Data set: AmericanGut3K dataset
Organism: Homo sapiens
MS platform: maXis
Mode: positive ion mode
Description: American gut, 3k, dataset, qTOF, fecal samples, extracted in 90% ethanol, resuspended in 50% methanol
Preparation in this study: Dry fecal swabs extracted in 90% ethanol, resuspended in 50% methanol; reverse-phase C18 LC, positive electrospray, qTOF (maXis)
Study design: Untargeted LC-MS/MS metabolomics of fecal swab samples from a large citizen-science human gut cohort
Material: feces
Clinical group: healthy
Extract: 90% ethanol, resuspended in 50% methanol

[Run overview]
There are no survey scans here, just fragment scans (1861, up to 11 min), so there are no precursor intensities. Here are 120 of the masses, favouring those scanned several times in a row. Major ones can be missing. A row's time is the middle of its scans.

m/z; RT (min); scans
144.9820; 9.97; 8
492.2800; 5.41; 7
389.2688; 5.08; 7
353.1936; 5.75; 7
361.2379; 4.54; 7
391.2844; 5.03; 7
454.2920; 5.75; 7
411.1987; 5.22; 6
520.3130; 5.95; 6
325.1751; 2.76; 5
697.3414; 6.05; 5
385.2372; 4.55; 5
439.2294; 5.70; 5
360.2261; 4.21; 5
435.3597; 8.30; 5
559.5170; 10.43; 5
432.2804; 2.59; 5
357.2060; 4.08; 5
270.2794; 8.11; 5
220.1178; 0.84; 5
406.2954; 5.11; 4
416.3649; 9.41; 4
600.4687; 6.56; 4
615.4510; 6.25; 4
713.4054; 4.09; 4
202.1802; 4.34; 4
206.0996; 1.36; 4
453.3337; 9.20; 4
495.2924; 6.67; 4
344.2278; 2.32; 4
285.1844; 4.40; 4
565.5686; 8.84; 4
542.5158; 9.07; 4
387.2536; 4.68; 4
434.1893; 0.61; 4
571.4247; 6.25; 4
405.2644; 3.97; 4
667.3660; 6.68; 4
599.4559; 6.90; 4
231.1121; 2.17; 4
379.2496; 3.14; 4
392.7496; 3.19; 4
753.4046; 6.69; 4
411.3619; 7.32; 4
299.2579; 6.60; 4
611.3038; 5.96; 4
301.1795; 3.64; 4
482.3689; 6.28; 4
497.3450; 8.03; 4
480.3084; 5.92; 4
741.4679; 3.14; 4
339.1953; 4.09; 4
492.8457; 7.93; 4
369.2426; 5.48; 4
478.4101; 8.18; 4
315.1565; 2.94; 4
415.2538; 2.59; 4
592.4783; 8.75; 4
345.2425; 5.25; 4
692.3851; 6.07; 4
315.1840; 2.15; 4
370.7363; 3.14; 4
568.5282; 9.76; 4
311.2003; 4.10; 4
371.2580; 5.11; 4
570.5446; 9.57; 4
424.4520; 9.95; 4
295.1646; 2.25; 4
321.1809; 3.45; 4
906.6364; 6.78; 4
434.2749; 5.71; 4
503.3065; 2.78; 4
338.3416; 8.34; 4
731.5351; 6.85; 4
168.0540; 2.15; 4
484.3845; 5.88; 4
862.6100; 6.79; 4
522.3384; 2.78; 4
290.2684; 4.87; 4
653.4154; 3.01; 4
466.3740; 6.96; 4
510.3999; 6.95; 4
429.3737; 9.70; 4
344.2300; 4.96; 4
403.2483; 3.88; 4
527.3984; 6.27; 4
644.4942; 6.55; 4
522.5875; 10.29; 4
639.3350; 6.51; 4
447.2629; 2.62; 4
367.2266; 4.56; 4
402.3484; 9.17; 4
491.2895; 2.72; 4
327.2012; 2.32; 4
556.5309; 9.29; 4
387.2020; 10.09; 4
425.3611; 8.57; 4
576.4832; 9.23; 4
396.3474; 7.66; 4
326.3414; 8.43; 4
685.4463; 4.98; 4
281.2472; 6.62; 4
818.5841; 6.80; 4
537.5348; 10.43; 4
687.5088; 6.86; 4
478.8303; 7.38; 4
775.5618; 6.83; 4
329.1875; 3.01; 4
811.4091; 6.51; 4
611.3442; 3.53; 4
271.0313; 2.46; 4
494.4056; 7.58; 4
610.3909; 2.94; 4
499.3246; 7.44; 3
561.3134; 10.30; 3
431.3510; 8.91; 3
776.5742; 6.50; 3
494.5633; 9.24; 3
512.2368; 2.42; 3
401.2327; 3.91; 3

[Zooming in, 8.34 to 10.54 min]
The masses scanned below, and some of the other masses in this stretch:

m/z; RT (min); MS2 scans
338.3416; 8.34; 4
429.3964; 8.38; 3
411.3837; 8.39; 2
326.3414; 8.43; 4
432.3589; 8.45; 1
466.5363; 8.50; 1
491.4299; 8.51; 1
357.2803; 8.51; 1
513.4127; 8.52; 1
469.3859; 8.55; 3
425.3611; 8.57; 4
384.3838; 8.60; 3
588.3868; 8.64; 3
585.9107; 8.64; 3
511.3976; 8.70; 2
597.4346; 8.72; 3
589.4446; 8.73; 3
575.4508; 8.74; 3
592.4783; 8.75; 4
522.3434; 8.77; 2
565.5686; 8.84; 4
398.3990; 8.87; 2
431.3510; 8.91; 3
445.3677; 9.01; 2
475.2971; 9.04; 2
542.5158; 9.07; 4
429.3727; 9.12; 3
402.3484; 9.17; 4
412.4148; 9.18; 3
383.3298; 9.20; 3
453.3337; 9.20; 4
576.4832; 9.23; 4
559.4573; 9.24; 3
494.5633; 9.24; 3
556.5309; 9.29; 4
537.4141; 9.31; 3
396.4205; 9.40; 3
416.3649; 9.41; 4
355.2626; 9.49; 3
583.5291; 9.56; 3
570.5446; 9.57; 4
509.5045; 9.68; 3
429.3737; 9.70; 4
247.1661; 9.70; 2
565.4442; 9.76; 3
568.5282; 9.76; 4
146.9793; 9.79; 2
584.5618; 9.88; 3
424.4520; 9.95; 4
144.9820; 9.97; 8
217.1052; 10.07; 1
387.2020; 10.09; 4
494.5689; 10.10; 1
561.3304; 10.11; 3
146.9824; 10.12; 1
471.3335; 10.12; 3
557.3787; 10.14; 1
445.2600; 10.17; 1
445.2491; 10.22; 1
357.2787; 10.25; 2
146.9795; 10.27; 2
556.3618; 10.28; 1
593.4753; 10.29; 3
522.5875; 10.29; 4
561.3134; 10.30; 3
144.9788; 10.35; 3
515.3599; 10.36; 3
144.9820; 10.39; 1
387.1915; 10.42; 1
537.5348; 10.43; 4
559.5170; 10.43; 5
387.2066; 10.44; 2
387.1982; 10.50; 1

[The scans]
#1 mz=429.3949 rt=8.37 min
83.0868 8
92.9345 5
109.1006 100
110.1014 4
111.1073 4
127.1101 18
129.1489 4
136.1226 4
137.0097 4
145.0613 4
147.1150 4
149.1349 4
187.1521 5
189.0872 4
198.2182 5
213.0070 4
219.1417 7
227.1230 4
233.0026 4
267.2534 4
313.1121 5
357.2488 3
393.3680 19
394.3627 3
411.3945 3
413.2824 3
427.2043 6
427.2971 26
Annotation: Ion formula probably C26H53O4+.

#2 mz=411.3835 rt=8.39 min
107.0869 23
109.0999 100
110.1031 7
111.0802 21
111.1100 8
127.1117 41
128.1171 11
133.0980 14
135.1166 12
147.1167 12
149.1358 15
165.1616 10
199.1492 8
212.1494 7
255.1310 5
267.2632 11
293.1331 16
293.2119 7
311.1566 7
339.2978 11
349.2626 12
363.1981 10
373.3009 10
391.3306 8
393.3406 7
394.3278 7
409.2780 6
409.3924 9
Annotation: Ion formula probably C26H51O3+.

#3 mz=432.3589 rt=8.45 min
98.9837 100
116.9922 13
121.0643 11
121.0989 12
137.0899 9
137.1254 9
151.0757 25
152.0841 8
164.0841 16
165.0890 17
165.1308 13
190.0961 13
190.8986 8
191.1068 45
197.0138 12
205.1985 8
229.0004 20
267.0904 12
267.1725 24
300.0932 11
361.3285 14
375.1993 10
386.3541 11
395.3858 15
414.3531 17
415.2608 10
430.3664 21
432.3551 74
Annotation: Precursor loses CH2O2 to 386.3541. No confident formula. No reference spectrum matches.

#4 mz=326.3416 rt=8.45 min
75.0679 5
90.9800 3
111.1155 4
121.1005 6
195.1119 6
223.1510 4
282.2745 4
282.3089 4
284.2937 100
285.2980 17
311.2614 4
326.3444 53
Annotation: Precursor loses C3H6 to 284.2937. By mass alone: 121.1005 C9H13+. Ranked ion formulas (unconfirmed): C21H44NO+, score 0.49. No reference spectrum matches.

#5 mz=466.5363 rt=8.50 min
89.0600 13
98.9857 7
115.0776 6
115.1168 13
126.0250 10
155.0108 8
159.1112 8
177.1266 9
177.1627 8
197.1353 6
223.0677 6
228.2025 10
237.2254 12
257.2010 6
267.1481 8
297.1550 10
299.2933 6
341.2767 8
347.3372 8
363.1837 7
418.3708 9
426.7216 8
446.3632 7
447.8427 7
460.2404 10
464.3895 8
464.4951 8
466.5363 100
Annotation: Ion formula probably C32H68N+. This scan alone may not settle the call.

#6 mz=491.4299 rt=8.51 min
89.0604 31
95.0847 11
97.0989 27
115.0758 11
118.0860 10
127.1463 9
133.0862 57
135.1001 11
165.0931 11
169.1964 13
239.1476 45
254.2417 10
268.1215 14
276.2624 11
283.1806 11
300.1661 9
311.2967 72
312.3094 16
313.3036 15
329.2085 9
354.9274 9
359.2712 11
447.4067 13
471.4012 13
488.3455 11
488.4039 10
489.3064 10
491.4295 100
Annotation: Ion formula C28H59O6+; adduct and structure open. This scan alone may not settle the call.

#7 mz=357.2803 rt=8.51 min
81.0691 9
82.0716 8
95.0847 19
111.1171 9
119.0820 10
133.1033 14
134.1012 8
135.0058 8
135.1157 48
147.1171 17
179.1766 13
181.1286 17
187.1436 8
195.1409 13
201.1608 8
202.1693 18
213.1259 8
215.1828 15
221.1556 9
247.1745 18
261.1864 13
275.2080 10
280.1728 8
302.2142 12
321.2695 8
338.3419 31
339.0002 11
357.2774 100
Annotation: Ion formula C24H37O2+; adduct and structure open. This scan alone may not settle the call.

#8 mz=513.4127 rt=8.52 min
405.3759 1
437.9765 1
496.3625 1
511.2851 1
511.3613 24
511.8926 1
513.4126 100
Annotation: Ion formula probably C28H58NaO6+. This ion alone may not settle the call.

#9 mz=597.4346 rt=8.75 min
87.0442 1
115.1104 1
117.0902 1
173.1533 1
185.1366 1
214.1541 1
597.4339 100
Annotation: Ion formula C32H62NaO8+; adduct and structure open. This ion alone may not settle the call.

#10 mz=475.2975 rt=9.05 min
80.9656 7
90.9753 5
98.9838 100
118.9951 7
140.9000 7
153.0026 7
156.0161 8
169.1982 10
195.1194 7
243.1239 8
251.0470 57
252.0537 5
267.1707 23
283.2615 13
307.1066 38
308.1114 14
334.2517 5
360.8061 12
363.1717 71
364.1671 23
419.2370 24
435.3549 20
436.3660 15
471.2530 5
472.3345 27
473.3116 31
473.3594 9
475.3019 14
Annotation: Ion formula C28H44O4P+; adduct and structure open.
Structure candidates for C28H43O4P [M+H]+, most likely first:
- CC(C)(C)CC(C)(C)c1ccc(OP(=O)(O)Oc2ccc(C(C)(C)CC(C)(C)C)cc2)cc1: 0.15
- bis(2,4-ditert-butylphenyl) hydrogen phosphate, CC(C)(C)c1ccc(OP(=O)(O)Oc2ccc(C(C)(C)C)cc2C(C)(C)C)c(C(C)(C)C)c1: 0.05
- bis(4-octylphenyl) hydrogen phosphate, CCCCCCCCc1ccc(OP(=O)(O)Oc2ccc(CCCCCCCC)cc2)cc1: 0.03
- something else: 0.77

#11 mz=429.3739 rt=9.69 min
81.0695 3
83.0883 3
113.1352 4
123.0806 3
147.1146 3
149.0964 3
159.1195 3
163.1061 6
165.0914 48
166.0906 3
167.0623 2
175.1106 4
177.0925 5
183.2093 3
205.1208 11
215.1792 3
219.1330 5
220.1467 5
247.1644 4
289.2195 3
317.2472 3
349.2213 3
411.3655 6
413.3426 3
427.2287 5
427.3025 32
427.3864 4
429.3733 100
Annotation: Ion formula C29H49O2+; adduct and structure open.

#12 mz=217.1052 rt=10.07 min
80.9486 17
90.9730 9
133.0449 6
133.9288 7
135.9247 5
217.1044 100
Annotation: Reads as inorganic or metal-containing ion. This scan alone may not settle the call.

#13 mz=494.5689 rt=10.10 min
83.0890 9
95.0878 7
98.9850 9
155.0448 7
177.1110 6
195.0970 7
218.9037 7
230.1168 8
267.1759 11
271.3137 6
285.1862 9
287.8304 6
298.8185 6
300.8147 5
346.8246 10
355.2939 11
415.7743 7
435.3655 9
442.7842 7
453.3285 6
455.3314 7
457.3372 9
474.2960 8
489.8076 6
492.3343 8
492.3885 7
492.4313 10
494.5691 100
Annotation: Ion formula probably C34H72N+. This scan alone may not settle the call.

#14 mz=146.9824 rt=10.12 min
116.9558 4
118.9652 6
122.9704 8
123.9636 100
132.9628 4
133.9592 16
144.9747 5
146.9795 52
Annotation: Reads as inorganic or metal-containing ion.

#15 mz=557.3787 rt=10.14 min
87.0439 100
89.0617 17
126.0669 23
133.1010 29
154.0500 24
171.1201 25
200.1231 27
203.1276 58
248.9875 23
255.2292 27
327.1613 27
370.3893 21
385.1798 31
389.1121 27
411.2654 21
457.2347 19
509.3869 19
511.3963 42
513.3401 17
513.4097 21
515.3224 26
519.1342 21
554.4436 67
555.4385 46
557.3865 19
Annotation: By mass alone: 154.0500 C7H8NO3+, 133.1010 C10H13+, 87.0439 C4H7O2+. No confident formula. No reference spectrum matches.

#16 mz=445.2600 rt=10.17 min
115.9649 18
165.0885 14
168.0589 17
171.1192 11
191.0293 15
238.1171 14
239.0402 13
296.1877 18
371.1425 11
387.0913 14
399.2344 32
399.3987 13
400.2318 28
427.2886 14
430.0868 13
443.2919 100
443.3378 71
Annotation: Ion formula probably C27H33N4O2+. This scan alone may not settle the call.

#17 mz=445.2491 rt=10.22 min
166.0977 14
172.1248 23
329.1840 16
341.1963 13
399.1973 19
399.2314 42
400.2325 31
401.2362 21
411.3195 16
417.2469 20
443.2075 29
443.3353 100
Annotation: Ion formula probably C28H33N2O3+. This scan alone may not settle the call.

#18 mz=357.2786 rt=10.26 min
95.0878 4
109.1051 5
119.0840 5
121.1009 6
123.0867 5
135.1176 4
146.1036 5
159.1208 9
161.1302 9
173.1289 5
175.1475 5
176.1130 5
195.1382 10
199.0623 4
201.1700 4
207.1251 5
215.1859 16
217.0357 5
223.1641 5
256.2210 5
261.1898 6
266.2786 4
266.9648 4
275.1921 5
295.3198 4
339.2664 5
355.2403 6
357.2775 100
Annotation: Precursor loses H2O to 339.2664. Ion formula probably C24H37O2+.

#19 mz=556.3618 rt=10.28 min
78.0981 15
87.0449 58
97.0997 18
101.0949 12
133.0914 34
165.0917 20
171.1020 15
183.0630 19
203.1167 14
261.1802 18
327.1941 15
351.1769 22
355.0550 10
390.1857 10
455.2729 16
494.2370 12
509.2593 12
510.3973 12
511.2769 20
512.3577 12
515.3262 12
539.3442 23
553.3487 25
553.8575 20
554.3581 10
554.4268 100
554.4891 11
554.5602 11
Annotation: By mass alone: 171.1020 C9H15O3+, 165.0917 C10H13O2+, 87.0449 C4H7O2+. No confident formula. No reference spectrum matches.

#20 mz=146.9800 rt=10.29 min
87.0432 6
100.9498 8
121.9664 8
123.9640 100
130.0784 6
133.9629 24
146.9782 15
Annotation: Ion formula probably C5H2N2NaS+. What was isolated is the M+2 isotope of that ion.

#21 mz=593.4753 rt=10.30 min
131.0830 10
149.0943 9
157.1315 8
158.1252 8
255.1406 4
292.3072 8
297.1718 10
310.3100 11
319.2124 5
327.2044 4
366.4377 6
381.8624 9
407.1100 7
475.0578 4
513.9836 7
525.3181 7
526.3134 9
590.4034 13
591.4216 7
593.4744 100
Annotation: Ion formula probably C36H65O6+. This scan alone may not settle the call.

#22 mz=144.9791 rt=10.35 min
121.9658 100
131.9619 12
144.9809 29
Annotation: Reads as inorganic or metal-containing ion. This scan alone may not settle the call.

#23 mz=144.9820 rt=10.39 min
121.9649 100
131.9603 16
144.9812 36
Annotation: Reads as inorganic or metal-containing ion.

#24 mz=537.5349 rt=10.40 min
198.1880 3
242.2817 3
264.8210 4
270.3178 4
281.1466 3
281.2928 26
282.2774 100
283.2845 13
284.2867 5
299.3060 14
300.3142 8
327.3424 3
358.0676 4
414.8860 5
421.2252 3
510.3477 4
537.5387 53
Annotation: Tentatively N-[2-(hexadecanoylamino)ethyl]hexadecanamide, CCCCCCCCCCCCCCCC(=O)NCCNC(=O)CCCCCCCCCCCCCCC or a related isomer (C34H68N2O2, [M+H]+). This scan alone may not settle the call.

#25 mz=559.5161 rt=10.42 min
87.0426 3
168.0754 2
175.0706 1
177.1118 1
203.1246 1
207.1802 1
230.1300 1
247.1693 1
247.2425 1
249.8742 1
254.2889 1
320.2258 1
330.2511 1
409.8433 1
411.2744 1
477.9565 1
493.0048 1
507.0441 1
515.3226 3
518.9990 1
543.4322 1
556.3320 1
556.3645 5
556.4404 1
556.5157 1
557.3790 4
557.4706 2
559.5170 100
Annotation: Elutes with scan 24, and the two masses fit one molecule, C34H68N2O2, as [M+H]+ there and [M+Na]+ here. The ion is then C34H68N2NaO2+.

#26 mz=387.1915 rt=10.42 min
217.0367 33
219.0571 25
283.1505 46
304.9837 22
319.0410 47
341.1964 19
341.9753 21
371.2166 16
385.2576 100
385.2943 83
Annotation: Ion formula probably C21H27N2O5+. This scan alone may not settle the call.

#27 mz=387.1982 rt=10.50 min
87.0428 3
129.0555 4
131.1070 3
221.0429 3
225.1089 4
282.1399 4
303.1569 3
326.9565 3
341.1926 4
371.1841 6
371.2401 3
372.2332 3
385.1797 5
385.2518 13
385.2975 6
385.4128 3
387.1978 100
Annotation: Precursor loses CH2O2 to 341.1926. By mass alone: 131.1070 C7H15O2+. No confident formula. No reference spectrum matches.

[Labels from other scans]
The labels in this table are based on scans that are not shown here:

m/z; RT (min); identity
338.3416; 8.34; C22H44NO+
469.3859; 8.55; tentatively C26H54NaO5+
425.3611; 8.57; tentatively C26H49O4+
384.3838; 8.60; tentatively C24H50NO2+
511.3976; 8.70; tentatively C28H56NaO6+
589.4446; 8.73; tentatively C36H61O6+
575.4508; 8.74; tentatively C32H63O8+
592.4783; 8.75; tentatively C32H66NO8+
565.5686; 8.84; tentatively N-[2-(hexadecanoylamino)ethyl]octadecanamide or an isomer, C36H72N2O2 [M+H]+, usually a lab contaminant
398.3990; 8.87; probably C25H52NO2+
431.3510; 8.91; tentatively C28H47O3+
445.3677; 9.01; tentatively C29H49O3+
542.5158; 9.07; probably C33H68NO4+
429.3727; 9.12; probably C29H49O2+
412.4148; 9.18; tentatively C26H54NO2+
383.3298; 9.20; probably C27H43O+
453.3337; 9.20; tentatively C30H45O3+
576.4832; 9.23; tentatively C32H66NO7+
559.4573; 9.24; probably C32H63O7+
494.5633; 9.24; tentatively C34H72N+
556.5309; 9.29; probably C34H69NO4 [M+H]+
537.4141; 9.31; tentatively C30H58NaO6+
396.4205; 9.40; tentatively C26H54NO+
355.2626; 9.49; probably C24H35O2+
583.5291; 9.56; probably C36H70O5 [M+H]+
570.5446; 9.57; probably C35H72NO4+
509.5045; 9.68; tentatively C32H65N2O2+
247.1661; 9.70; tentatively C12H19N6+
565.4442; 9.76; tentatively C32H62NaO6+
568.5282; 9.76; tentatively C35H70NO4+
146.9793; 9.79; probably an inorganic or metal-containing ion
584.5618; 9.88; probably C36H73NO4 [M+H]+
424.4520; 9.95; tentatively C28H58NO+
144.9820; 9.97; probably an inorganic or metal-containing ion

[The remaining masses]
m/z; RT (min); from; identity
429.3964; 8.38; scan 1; tentatively C26H53O4+
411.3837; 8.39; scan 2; tentatively C26H51O3+
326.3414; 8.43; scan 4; unassigned
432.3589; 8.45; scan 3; unassigned
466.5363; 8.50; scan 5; tentatively C32H68N+
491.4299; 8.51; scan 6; probably C28H59O6+
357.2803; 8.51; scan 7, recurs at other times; probably C24H37O2+ (perhaps background, or a peak's tail)
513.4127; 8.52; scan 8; tentatively C28H58NaO6+
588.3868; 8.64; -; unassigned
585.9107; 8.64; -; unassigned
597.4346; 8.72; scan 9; probably C32H62NaO8+
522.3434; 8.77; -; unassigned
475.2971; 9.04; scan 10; C28H44O4P+
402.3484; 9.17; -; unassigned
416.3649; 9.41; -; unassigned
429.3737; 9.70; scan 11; C29H49O2+
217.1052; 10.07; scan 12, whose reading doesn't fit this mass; unassigned
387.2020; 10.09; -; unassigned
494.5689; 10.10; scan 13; tentatively C34H72N+
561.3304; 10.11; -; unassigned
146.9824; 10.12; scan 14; probably an inorganic or metal-containing ion
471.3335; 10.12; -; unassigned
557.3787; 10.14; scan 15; unassigned
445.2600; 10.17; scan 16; tentatively C27H33N4O2+
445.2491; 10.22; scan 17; tentatively C28H33N2O3+
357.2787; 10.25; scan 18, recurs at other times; tentatively C24H37O2+ (perhaps background, or a peak's tail)
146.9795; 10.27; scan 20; perhaps an isotope peak of C5H2N2NaS+
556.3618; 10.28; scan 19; unassigned
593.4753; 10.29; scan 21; tentatively C36H65O6+
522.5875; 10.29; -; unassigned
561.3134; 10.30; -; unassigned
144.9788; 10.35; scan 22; probably an inorganic or metal-containing ion
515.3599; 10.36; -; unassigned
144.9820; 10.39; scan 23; probably an inorganic or metal-containing ion
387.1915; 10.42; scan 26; tentatively C21H27N2O5+
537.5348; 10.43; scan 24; tentatively N-[2-(hexadecanoylamino)ethyl]hexadecanamide or an isomer, C34H68N2O2 [M+H]+, usually a lab contaminant
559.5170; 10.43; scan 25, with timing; probably [M+Na]+ of the molecule that gives 537.5348 (tentatively N-[2-(hexadecanoylamino)ethyl]hexadecanamide or an isomer), usually a lab contaminant
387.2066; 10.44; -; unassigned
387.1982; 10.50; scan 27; unassigned

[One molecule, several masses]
- At 10.43 min, 2 masses probably come from one molecule, tentatively N-[2-(hexadecanoylamino)ethyl]hexadecanamide or an isomer (C34H68N2O2), usually a lab contaminant: 537.5348 [M+H]+ and 559.5170 [M+Na]+.